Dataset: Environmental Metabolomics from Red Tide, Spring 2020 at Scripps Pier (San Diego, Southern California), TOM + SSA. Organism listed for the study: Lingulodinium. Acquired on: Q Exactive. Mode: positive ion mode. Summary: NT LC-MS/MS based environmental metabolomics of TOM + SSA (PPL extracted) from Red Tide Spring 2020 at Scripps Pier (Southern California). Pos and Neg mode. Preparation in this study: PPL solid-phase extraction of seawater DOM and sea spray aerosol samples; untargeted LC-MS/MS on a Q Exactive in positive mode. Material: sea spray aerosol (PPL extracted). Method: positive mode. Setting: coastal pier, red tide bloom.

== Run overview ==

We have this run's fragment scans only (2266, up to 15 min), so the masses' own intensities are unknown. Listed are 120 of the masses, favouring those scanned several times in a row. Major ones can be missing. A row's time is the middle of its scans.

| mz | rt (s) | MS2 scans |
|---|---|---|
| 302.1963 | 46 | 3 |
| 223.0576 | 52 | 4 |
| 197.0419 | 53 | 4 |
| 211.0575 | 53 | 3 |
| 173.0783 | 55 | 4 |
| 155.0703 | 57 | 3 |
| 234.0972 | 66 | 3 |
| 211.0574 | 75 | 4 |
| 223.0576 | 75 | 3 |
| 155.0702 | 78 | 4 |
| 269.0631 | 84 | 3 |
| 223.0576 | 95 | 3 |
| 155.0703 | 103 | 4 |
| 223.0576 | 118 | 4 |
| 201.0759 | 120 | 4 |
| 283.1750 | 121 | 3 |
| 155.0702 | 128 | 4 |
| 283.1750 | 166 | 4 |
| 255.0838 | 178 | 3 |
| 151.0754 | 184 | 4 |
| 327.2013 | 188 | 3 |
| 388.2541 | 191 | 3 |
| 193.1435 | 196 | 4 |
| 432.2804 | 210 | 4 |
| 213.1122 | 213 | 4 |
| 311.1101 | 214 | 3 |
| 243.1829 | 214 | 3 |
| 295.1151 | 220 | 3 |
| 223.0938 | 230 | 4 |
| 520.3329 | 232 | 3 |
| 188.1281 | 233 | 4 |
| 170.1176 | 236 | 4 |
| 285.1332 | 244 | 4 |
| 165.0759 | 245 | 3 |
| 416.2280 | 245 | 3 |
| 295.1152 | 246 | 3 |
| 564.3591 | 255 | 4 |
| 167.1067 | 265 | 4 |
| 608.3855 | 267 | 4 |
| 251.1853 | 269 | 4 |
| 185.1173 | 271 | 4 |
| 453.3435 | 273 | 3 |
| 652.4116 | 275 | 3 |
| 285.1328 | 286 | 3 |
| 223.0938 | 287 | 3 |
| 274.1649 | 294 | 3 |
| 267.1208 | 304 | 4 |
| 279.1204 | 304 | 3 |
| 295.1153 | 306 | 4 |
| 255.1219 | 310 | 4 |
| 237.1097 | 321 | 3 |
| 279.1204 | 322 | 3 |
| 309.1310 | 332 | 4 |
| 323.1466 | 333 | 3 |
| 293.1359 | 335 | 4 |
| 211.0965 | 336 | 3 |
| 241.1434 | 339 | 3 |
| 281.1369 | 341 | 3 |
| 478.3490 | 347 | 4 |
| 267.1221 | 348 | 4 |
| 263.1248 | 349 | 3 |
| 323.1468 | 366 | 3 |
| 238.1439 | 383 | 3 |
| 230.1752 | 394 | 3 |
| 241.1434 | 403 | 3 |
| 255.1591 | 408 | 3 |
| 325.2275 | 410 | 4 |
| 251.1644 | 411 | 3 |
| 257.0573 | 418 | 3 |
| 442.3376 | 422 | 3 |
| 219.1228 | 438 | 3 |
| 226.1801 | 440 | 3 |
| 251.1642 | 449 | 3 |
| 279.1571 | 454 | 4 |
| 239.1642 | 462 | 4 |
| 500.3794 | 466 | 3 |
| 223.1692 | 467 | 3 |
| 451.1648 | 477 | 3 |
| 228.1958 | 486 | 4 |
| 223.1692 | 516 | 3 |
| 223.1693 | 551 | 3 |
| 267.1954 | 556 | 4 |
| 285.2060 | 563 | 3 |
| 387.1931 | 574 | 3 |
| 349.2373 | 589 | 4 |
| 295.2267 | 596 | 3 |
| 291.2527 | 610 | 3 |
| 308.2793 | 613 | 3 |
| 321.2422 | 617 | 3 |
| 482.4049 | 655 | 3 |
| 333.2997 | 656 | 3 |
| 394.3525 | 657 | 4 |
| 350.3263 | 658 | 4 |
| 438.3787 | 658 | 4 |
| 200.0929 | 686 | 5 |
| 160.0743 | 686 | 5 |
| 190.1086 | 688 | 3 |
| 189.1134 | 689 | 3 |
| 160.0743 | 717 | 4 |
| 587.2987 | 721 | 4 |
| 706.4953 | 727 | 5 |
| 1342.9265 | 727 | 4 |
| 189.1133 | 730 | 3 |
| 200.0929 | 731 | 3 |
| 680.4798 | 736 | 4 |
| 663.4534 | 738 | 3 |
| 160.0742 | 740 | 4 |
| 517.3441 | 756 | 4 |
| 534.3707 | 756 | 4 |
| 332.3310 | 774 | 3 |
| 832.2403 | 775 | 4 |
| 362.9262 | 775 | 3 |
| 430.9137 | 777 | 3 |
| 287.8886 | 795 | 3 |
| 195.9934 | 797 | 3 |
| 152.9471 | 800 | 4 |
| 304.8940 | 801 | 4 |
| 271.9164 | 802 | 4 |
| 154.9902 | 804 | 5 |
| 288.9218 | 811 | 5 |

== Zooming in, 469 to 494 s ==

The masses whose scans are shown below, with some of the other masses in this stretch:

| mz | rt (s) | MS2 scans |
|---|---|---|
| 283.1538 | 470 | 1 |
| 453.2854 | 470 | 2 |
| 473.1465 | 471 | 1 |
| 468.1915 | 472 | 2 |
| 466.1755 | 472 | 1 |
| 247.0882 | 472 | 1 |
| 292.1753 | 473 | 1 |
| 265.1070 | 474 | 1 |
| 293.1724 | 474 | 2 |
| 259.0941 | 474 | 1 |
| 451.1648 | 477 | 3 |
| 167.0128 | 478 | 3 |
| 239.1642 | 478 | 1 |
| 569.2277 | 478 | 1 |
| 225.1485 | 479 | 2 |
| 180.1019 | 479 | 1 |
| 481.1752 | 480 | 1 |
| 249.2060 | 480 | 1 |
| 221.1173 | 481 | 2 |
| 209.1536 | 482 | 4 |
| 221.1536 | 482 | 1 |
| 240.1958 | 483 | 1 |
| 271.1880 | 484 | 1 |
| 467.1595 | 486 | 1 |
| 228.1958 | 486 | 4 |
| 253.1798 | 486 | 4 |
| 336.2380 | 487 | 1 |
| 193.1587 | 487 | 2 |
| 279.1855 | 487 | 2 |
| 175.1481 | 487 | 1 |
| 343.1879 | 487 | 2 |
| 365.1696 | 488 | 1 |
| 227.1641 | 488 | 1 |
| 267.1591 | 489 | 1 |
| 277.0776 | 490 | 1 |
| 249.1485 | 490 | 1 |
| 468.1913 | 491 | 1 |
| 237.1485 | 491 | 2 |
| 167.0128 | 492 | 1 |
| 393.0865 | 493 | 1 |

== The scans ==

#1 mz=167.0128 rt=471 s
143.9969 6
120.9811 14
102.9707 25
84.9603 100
Likely inorganic or metal-containing ion.

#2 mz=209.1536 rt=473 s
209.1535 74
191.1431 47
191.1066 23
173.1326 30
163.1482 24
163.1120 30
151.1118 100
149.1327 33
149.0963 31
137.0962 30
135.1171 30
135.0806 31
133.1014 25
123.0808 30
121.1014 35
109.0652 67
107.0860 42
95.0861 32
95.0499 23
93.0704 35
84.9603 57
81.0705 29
Composition C13H21O2+; not identified further.
Peaks: m/z 81.0705 C6H9+; m/z 93.0704 C7H9+; m/z 95.0499 C6H7O+; m/z 95.0861 C7H11+; m/z 107.0860 C8H11+; m/z 109.0652 C7H9O+; m/z 133.1014 C10H13+ loss of C3H8O2; m/z 135.0806 C9H11O+ loss of C4H10O; m/z 135.1171 C10H15+ loss of C3H6O2; m/z 137.0962 C9H13O+ loss of C4H8O; m/z 149.0963 C10H13O+ loss of C3H8O; m/z 149.1327 C11H17+ loss of C2H4O2; m/z 151.1118 C10H15O+ loss of C3H6O; m/z 163.1120 C11H15O+ loss of C2H6O; m/z 163.1482 C12H19+ loss of CH2O2; m/z 173.1326 C13H17+ loss of 2 H2O; m/z 191.1431 C13H19O+ loss of H2O; m/z 209.1535 precursor

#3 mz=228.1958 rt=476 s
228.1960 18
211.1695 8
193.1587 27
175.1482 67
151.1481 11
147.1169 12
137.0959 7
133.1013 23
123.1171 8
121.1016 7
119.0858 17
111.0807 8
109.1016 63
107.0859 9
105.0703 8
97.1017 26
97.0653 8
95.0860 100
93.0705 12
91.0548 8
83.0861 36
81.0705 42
Composition C13H26NO2+; not identified further. Class: Fatty Acyls.
Peaks: m/z 81.0705 C6H9+; m/z 83.0861 C6H11+; m/z 91.0548 C7H7+; m/z 93.0705 C7H9+; m/z 95.0860 C7H11+; m/z 97.0653 C6H9O+; m/z 97.1017 C7H13+; m/z 105.0703 C8H9+; m/z 107.0859 C8H11+; m/z 109.1016 C8H13+; m/z 111.0807 C7H11O+; m/z 119.0858 C9H11+; m/z 123.1171 C9H15+; m/z 133.1013 C10H13+; m/z 147.1169 C11H15+; m/z 151.1481 C11H19+ loss of C2H7NO2; m/z 175.1482 C13H19+ loss of 2 H2O + NH3; m/z 193.1587 C13H21O+ loss of H2O + NH3; m/z 211.1695 C13H23O2+ loss of NH3; m/z 228.1960 precursor

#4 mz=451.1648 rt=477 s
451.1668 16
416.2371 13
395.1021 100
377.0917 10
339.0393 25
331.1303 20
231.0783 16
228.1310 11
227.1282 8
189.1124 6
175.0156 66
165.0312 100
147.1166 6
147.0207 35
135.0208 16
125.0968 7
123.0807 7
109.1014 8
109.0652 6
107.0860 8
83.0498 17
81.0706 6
Low-mass fragments fit 125.0968 C8H13O+, 109.1014 C8H13+, 109.0652 C7H9O+, 107.0860 C8H11+, 83.0498 C5H7O+, 81.0706 C6H9+.

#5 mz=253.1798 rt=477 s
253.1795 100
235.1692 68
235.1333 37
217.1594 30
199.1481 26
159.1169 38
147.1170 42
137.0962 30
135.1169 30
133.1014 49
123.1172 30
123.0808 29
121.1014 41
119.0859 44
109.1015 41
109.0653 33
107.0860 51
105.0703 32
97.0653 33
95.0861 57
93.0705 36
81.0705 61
Composition C15H25O3+; not identified further.
Peaks: m/z 81.0705 C6H9+; m/z 93.0705 C7H9+; m/z 95.0861 C7H11+; m/z 97.0653 C6H9O+; m/z 105.0703 C8H9+; m/z 107.0860 C8H11+; m/z 109.0653 C7H9O+; m/z 109.1015 C8H13+; m/z 119.0859 C9H11+; m/z 123.1172 C9H15+; m/z 133.1014 C10H13+; m/z 135.1169 C10H15+; m/z 137.0962 C9H13O+; m/z 147.1170 C11H15+; m/z 159.1169 C12H15+; m/z 199.1481 C15H19+ loss of 3 H2O; m/z 217.1594 C15H21O+ loss of 2 H2O; m/z 235.1692 C15H23O2+ loss of H2O; m/z 253.1795 precursor

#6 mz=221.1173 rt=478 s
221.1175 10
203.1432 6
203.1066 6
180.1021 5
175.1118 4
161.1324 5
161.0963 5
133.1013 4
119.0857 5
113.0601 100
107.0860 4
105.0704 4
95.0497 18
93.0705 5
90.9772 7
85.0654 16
Composition C13H17O3+; not identified further.
Peaks: m/z 85.0654 C5H9O+; m/z 93.0705 C7H9+; m/z 95.0497 C6H7O+; m/z 105.0704 C8H9+; m/z 107.0860 C8H11+; m/z 113.0601 C6H9O2+; m/z 119.0857 C9H11+; m/z 133.1013 C10H13+ loss of C3H4O3; m/z 161.0963 C11H13O+ loss of C2H4O2; m/z 175.1118 C12H15O+ loss of CH2O2; m/z 203.1066 C13H15O2+ loss of H2O; m/z 221.1175 precursor

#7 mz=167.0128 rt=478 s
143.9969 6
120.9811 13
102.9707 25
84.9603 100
Likely inorganic or metal-containing ion.

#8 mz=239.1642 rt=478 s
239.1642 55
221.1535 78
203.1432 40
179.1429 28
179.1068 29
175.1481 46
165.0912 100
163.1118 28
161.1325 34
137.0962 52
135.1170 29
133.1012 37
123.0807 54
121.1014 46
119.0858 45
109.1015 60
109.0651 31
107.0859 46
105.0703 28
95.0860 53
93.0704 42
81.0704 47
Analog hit: Walleminone | C=C1CC(O)C(O)C(C)C(=O)CC2C1CC2(C)C | [M+H]+ | delta -14.0157 | -CH2. 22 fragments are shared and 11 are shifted. So [M+H]+ of C14H22O3. The scaffold is a hypothesis.
Peaks: m/z 81.0704 C6H9+; m/z 93.0704 C7H9+; m/z 95.0860 C7H11+; m/z 105.0703 C8H9+; m/z 107.0859 C8H11+; m/z 109.0651 C7H9O+; m/z 109.1015 C8H13+; m/z 119.0858 C9H11+; m/z 133.1012 C10H13+; m/z 135.1170 C10H15+; m/z 137.0962 C9H13O+; m/z 161.1325 C12H17+ loss of C2H6O3; m/z 163.1118 C11H15O+ loss of C3H8O2; m/z 165.0912 C10H13O2+ loss of C4H10O; m/z 175.1481 C13H19+ loss of CH2O2 + H2O; m/z 179.1068 C11H15O2+ loss of C3H8O; m/z 179.1429 C12H19O+ loss of C2H4O2; m/z 203.1432 C14H19O+ loss of 2 H2O; m/z 221.1535 C14H21O2+ loss of H2O; m/z 239.1642 precursor

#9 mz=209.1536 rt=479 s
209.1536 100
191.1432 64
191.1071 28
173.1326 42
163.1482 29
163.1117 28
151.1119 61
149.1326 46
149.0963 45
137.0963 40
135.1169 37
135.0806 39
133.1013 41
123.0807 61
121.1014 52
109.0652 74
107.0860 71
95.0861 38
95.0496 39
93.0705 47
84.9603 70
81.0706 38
Composition C13H21O2+; not identified further.
Peaks: m/z 81.0706 C6H9+; m/z 93.0705 C7H9+; m/z 95.0496 C6H7O+; m/z 95.0861 C7H11+; m/z 107.0860 C8H11+; m/z 109.0652 C7H9O+; m/z 133.1013 C10H13+ loss of C3H8O2; m/z 135.0806 C9H11O+ loss of C4H10O; m/z 135.1169 C10H15+ loss of C3H6O2; m/z 137.0963 C9H13O+ loss of C4H8O; m/z 149.0963 C10H13O+ loss of C3H8O; m/z 149.1326 C11H17+ loss of C2H4O2; m/z 151.1119 C10H15O+ loss of C3H6O; m/z 163.1117 C11H15O+ loss of C2H6O; m/z 163.1482 C12H19+ loss of CH2O2; m/z 173.1326 C13H17+ loss of 2 H2O; m/z 191.1432 C13H19O+ loss of H2O; m/z 209.1536 precursor

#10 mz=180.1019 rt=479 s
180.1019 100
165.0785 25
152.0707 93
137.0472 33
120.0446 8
Tentatively ethyl 4-(methylamino)benzoate, CCOC(=O)c1ccc(NC)cc1 (C10H13NO2, [M+H]+).
Chance of each structure for C10H13NO2 [M+H]+: ethyl 4-(methylamino)benzoate, CCOC(=O)c1ccc(NC)cc1: 54%; other: 46%
Peaks: m/z 120.0446 C7H6NO+ loss of C3H8O; m/z 137.0472 C7H7NO2+•; m/z 152.0707 C8H10NO2+ loss of C2H4; m/z 165.0785 C9H11NO2+•; m/z 180.1019 precursor

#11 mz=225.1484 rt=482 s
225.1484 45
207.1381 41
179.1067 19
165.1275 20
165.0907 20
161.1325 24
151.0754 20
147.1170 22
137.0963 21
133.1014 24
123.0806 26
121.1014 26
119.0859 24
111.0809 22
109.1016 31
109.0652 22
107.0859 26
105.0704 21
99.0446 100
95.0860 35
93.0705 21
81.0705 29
Likely formula C13H20O3 ([M+H]+, ion C13H21O3+).
Peaks: m/z 81.0705 C6H9+; m/z 93.0705 C7H9+; m/z 95.0860 C7H11+; m/z 99.0446 C5H7O2+; m/z 105.0704 C8H9+; m/z 107.0859 C8H11+; m/z 109.0652 C7H9O+; m/z 109.1016 C8H13+; m/z 111.0809 C7H11O+; m/z 119.0859 C9H11+; m/z 133.1014 C10H13+ loss of C3H8O3; m/z 137.0963 C9H13O+ loss of C4H8O2; m/z 147.1170 C11H15+ loss of C2H6O3; m/z 151.0754 C9H11O2+ loss of C4H10O; m/z 161.1325 C12H17+ loss of CH2O2 + H2O; m/z 165.0907 C10H13O2+ loss of C3H8O; m/z 165.1275 C11H17O+ loss of C2H4O2; m/z 179.1067 C11H15O2+ loss of C2H6O; m/z 207.1381 C13H19O2+ loss of H2O; m/z 225.1484 precursor

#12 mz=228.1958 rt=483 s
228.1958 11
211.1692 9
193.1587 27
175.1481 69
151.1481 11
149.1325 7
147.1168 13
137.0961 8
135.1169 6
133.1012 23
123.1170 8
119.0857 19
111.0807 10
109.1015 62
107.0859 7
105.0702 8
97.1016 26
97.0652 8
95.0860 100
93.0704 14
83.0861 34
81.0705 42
Composition C13H26NO2+; not identified further.
Peaks: m/z 81.0705 C6H9+; m/z 83.0861 C6H11+; m/z 93.0704 C7H9+; m/z 95.0860 C7H11+; m/z 97.0652 C6H9O+; m/z 97.1016 C7H13+; m/z 105.0702 C8H9+; m/z 107.0859 C8H11+; m/z 109.1015 C8H13+; m/z 111.0807 C7H11O+; m/z 119.0857 C9H11+; m/z 123.1170 C9H15+; m/z 133.1012 C10H13+; m/z 135.1169 C10H15+; m/z 147.1168 C11H15+; m/z 149.1325 C11H17+; m/z 151.1481 C11H19+ loss of C2H7NO2; m/z 175.1481 C13H19+ loss of 2 H2O + NH3; m/z 193.1587 C13H21O+ loss of H2O + NH3; m/z 211.1692 C13H23O2+ loss of NH3; m/z 228.1958 precursor

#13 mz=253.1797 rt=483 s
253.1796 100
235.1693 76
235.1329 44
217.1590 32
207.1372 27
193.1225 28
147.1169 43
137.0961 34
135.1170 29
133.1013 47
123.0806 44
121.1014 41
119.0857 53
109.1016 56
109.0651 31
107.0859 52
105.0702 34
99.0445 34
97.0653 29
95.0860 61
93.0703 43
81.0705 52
Composition C15H25O3+; not identified further.
Peaks: m/z 81.0705 C6H9+; m/z 93.0703 C7H9+; m/z 95.0860 C7H11+; m/z 97.0653 C6H9O+; m/z 99.0445 C5H7O2+; m/z 105.0702 C8H9+; m/z 107.0859 C8H11+; m/z 109.0651 C7H9O+; m/z 109.1016 C8H13+; m/z 119.0857 C9H11+; m/z 133.1013 C10H13+; m/z 135.1170 C10H15+; m/z 137.0961 C9H13O+; m/z 147.1169 C11H15+; m/z 193.1225 C12H17O2+ loss of C3H8O; m/z 217.1590 C15H21O+ loss of 2 H2O; m/z 235.1693 C15H23O2+ loss of H2O; m/z 253.1796 precursor

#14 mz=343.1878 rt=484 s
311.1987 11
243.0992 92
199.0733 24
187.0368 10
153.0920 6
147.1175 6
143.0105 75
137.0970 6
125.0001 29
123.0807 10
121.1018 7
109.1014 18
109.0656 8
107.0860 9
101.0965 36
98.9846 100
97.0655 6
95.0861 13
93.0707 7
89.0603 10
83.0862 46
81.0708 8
Tentatively bis(2-butoxyethyl) 2-hydroxyethyl phosphate, CCCCOCCOP(=O)(OCCO)OCCOCCCC (C14H31O7P, [M+H]+). Class: Organic phosphoric acids and derivatives.
Chance of each structure for C14H31O7P [M+H]+: bis(2-butoxyethyl) 2-hydroxyethyl phosphate, CCCCOCCOP(=O)(OCCO)OCCOCCCC: 60%; CCCCOCCOCCOP(=O)(O)OCCOCCCC (in silico): 5%; other: 35%
Peaks: m/z 81.0708 C6H9+; m/z 83.0862 C6H11+; m/z 89.0603 C4H9O2+; m/z 93.0707 C7H9+; m/z 95.0861 C7H11+; m/z 97.0655 C6H9O+; m/z 98.9846 H4O4P+; m/z 101.0965 C6H13O+; m/z 107.0860 C8H11+; m/z 109.0656 C7H9O+; m/z 109.1014 C8H13+; m/z 125.0001 C2H6O4P+; m/z 137.0970 C9H13O+; m/z 143.0105 C2H8O5P+; m/z 147.1175 C11H15+; m/z 153.0920 C9H13O2+; m/z 187.0368 C4H12O6P+; m/z 199.0733 C6H16O5P+; m/z 243.0992 C8H20O6P+

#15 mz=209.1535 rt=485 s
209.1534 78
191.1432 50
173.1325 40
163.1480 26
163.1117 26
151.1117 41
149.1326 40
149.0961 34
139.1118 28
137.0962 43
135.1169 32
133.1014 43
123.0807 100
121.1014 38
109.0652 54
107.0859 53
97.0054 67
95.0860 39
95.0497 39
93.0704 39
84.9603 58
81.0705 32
Likely formula C13H20O2 ([M+H]+, ion C13H21O2+).
Peaks: m/z 81.0705 C6H9+; m/z 93.0704 C7H9+; m/z 95.0497 C6H7O+; m/z 95.0860 C7H11+; m/z 107.0859 C8H11+; m/z 109.0652 C7H9O+; m/z 133.1014 C10H13+ loss of C3H8O2; m/z 135.1169 C10H15+ loss of C3H6O2; m/z 137.0962 C9H13O+ loss of C4H8O; m/z 139.1118 C9H15O+ loss of C4H6O; m/z 149.0961 C10H13O+ loss of C3H8O; m/z 149.1326 C11H17+ loss of C2H4O2; m/z 151.1117 C10H15O+ loss of C3H6O; m/z 163.1117 C11H15O+ loss of C2H6O; m/z 163.1480 C12H19+ loss of CH2O2; m/z 173.1325 C13H17+ loss of 2 H2O; m/z 191.1432 C13H19O+ loss of H2O; m/z 209.1534 precursor

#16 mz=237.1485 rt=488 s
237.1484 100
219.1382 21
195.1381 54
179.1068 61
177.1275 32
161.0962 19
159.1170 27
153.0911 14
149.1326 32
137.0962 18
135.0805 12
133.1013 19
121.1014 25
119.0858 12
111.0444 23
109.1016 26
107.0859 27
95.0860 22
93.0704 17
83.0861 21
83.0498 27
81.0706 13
Likely formula C14H20O3 ([M+H]+, ion C14H21O3+).
Peaks: m/z 81.0706 C6H9+; m/z 83.0498 C5H7O+; m/z 83.0861 C6H11+; m/z 93.0704 C7H9+; m/z 95.0860 C7H11+; m/z 107.0859 C8H11+; m/z 109.1016 C8H13+; m/z 111.0444 C6H7O2+; m/z 119.0858 C9H11+; m/z 133.1013 C10H13+; m/z 135.0805 C9H11O+; m/z 137.0962 C9H13O+; m/z 149.1326 C11H17+ loss of C3H4O3; m/z 153.0911 C9H13O2+ loss of C5H8O; m/z 159.1170 C12H15+ loss of C2H6O3; m/z 161.0962 C11H13O+ loss of C3H8O2; m/z 177.1275 C12H17O+ loss of C2H4O2; m/z 179.1068 C11H15O2+ loss of C3H6O; m/z 195.1381 C12H19O2+ loss of C2H2O; m/z 219.1382 C14H19O2+ loss of H2O; m/z 237.1484 precursor

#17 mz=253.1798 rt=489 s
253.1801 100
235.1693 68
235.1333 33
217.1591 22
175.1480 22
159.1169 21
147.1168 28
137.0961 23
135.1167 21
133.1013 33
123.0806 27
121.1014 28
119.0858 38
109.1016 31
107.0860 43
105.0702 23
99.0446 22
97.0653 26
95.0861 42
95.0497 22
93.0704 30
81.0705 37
Composition C15H25O3+; not identified further.
Peaks: m/z 81.0705 C6H9+; m/z 93.0704 C7H9+; m/z 95.0497 C6H7O+; m/z 95.0861 C7H11+; m/z 97.0653 C6H9O+; m/z 99.0446 C5H7O2+; m/z 105.0702 C8H9+; m/z 107.0860 C8H11+; m/z 109.1016 C8H13+; m/z 119.0858 C9H11+; m/z 133.1013 C10H13+; m/z 135.1167 C10H15+; m/z 137.0961 C9H13O+; m/z 147.1168 C11H15+; m/z 159.1169 C12H15+; m/z 175.1480 C13H19+ loss of C2H6O3; m/z 217.1591 C15H21O+ loss of 2 H2O; m/z 235.1693 C15H23O2+ loss of H2O; m/z 253.1801 precursor

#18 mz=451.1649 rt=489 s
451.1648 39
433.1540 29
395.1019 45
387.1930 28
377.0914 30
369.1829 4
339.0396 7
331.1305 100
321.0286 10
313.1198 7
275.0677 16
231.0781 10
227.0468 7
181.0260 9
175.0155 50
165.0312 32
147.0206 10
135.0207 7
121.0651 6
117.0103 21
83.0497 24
Ion formula probably C19H33O8P2+.
Peaks: m/z 83.0497 C5H7O+; m/z 121.0651 C8H9O+; m/z 135.0207 C4H8O3P+; m/z 147.0206 C5H8O3P+; m/z 165.0312 C5H10O4P+; m/z 175.0155 C6H8O4P+; m/z 181.0260 C5H10O5P+; m/z 227.0468 C10H12O4P+; m/z 231.0781 C10H16O4P+; m/z 313.1198 C15H22O5P+; m/z 339.0396 C11H17O8P2+; m/z 369.1829 C19H30O5P+ loss of H3O3P; m/z 377.0914 C15H23O7P2+ loss of C4H10O; m/z 395.1019 C15H25O8P2+ loss of C4H8; m/z 433.1540 C19H31O7P2+ loss of H2O; m/z 451.1648 precursor

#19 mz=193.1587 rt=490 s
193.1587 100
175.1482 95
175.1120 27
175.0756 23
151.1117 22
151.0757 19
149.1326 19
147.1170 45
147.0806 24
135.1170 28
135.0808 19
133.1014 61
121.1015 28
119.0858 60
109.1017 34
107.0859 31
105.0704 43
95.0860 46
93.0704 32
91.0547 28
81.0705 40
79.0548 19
Composition C13H21O+; not identified further. Possibly formed in the source.
Peaks: m/z 79.0548 C6H7+; m/z 81.0705 C6H9+; m/z 91.0547 C7H7+; m/z 93.0704 C7H9+; m/z 95.0860 C7H11+ loss of C6H10O; m/z 105.0704 C8H9+ loss of C5H12O; m/z 107.0859 C8H11+ loss of C5H10O; m/z 109.1017 C8H13+ loss of C5H8O; m/z 119.0858 C9H11+ loss of C4H10O; m/z 133.1014 C10H13+ loss of C3H8O; m/z 135.0808 C9H11O+ loss of C4H10; m/z 135.1170 C10H15+ loss of C3H6O; m/z 147.1170 C11H15+ loss of C2H6O; m/z 149.1326 C11H17+ loss of C2H4O; m/z 151.1117 C10H15O+ loss of C3H6; m/z 175.1482 C13H19+ loss of H2O; m/z 193.1587 precursor

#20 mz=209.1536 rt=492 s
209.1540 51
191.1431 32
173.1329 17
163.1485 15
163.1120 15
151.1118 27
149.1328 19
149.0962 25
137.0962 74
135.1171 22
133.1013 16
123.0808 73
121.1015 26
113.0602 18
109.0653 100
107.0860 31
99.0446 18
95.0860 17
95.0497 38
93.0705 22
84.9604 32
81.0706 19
Composition C13H21O2+; not identified further.
Peaks: m/z 81.0706 C6H9+; m/z 93.0705 C7H9+; m/z 95.0497 C6H7O+; m/z 95.0860 C7H11+; m/z 99.0446 C5H7O2+; m/z 107.0860 C8H11+; m/z 109.0653 C7H9O+; m/z 113.0602 C6H9O2+ loss of C7H12; m/z 133.1013 C10H13+ loss of C3H8O2; m/z 135.1171 C10H15+ loss of C3H6O2; m/z 137.0962 C9H13O+ loss of C4H8O; m/z 149.0962 C10H13O+ loss of C3H8O; m/z 149.1328 C11H17+ loss of C2H4O2; m/z 151.1118 C10H15O+ loss of C3H6O; m/z 163.1120 C11H15O+ loss of C2H6O; m/z 163.1485 C12H19+ loss of CH2O2; m/z 173.1329 C13H17+ loss of 2 H2O; m/z 191.1431 C13H19O+ loss of H2O; m/z 209.1540 precursor

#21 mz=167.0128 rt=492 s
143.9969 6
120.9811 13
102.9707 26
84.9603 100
Likely inorganic or metal-containing ion.

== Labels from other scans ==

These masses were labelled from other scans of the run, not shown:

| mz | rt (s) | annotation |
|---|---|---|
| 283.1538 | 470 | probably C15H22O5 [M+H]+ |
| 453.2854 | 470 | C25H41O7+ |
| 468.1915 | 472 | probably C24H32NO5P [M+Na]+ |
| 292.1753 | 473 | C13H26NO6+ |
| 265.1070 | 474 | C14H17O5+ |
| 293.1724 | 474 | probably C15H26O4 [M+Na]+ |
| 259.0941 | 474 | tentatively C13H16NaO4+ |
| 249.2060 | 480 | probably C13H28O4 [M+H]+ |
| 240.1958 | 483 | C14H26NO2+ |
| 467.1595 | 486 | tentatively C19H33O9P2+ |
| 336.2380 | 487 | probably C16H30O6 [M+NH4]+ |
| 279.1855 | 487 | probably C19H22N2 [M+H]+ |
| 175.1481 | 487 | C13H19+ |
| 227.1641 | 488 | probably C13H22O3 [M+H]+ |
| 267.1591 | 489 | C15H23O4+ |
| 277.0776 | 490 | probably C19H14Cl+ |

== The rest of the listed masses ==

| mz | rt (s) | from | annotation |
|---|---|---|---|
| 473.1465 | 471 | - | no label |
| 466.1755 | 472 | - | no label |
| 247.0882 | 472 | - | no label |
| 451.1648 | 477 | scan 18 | tentatively C19H33O8P2+ |
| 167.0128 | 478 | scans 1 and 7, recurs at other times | probably an inorganic or metal-containing ion (perhaps background, or a peak's tail) |
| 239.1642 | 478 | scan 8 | probably C14H22O3 [M+H]+ |
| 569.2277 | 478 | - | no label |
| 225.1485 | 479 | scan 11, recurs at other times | probably C13H20O3 [M+H]+ (perhaps background, or a peak's tail) |
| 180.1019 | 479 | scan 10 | tentatively ethyl 4-(methylamino)benzoate, C10H13NO2 [M+H]+ |
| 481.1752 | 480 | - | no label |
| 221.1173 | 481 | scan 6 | C13H17O3+ |
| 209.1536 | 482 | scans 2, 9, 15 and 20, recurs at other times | probably C13H20O2 [M+H]+ (perhaps background, or a peak's tail) |
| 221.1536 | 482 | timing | probably [M+H-H2O]+ of the molecule that gives 239.1642 (C14H22O3) |
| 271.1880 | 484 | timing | probably [M+Na]+ of the molecule that gives 249.2060 (C13H28O4) |
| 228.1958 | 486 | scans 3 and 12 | C13H26NO2+ |
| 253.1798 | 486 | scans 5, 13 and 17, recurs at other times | C15H25O3+ (perhaps background, or a peak's tail) |
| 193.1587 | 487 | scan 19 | C13H21O+ |
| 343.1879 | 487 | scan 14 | tentatively bis(2-butoxyethyl) 2-hydroxyethyl phosphate, C14H31O7P [M+H]+, usually a lab contaminant |
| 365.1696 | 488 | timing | probably [M+Na]+ of the molecule that gives 343.1879 (tentatively bis(2-butoxyethyl) 2-hydroxyethyl phosphate), usually a lab contaminant |
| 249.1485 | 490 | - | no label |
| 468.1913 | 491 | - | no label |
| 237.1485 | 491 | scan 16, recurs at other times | probably C14H20O3 [M+H]+ (perhaps background, or a peak's tail) |
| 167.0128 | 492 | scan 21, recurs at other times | probably an inorganic or metal-containing ion (perhaps background, or a peak's tail) |
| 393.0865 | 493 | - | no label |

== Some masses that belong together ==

- At 478 s, 2 masses probably come from one molecule, C14H22O3: 239.1642 [M+H]+ and 221.1536 [M+H-H2O]+.
- At 480 s, 2 masses probably come from one molecule, C13H28O4: 249.2060 [M+H]+ and 271.1880 [M+Na]+.
- At 487 s, 2 masses probably come from one molecule, tentatively bis(2-butoxyethyl) 2-hydroxyethyl phosphate (C14H31O7P), usually a lab contaminant: 343.1879 [M+H]+ and 365.1696 [M+Na]+.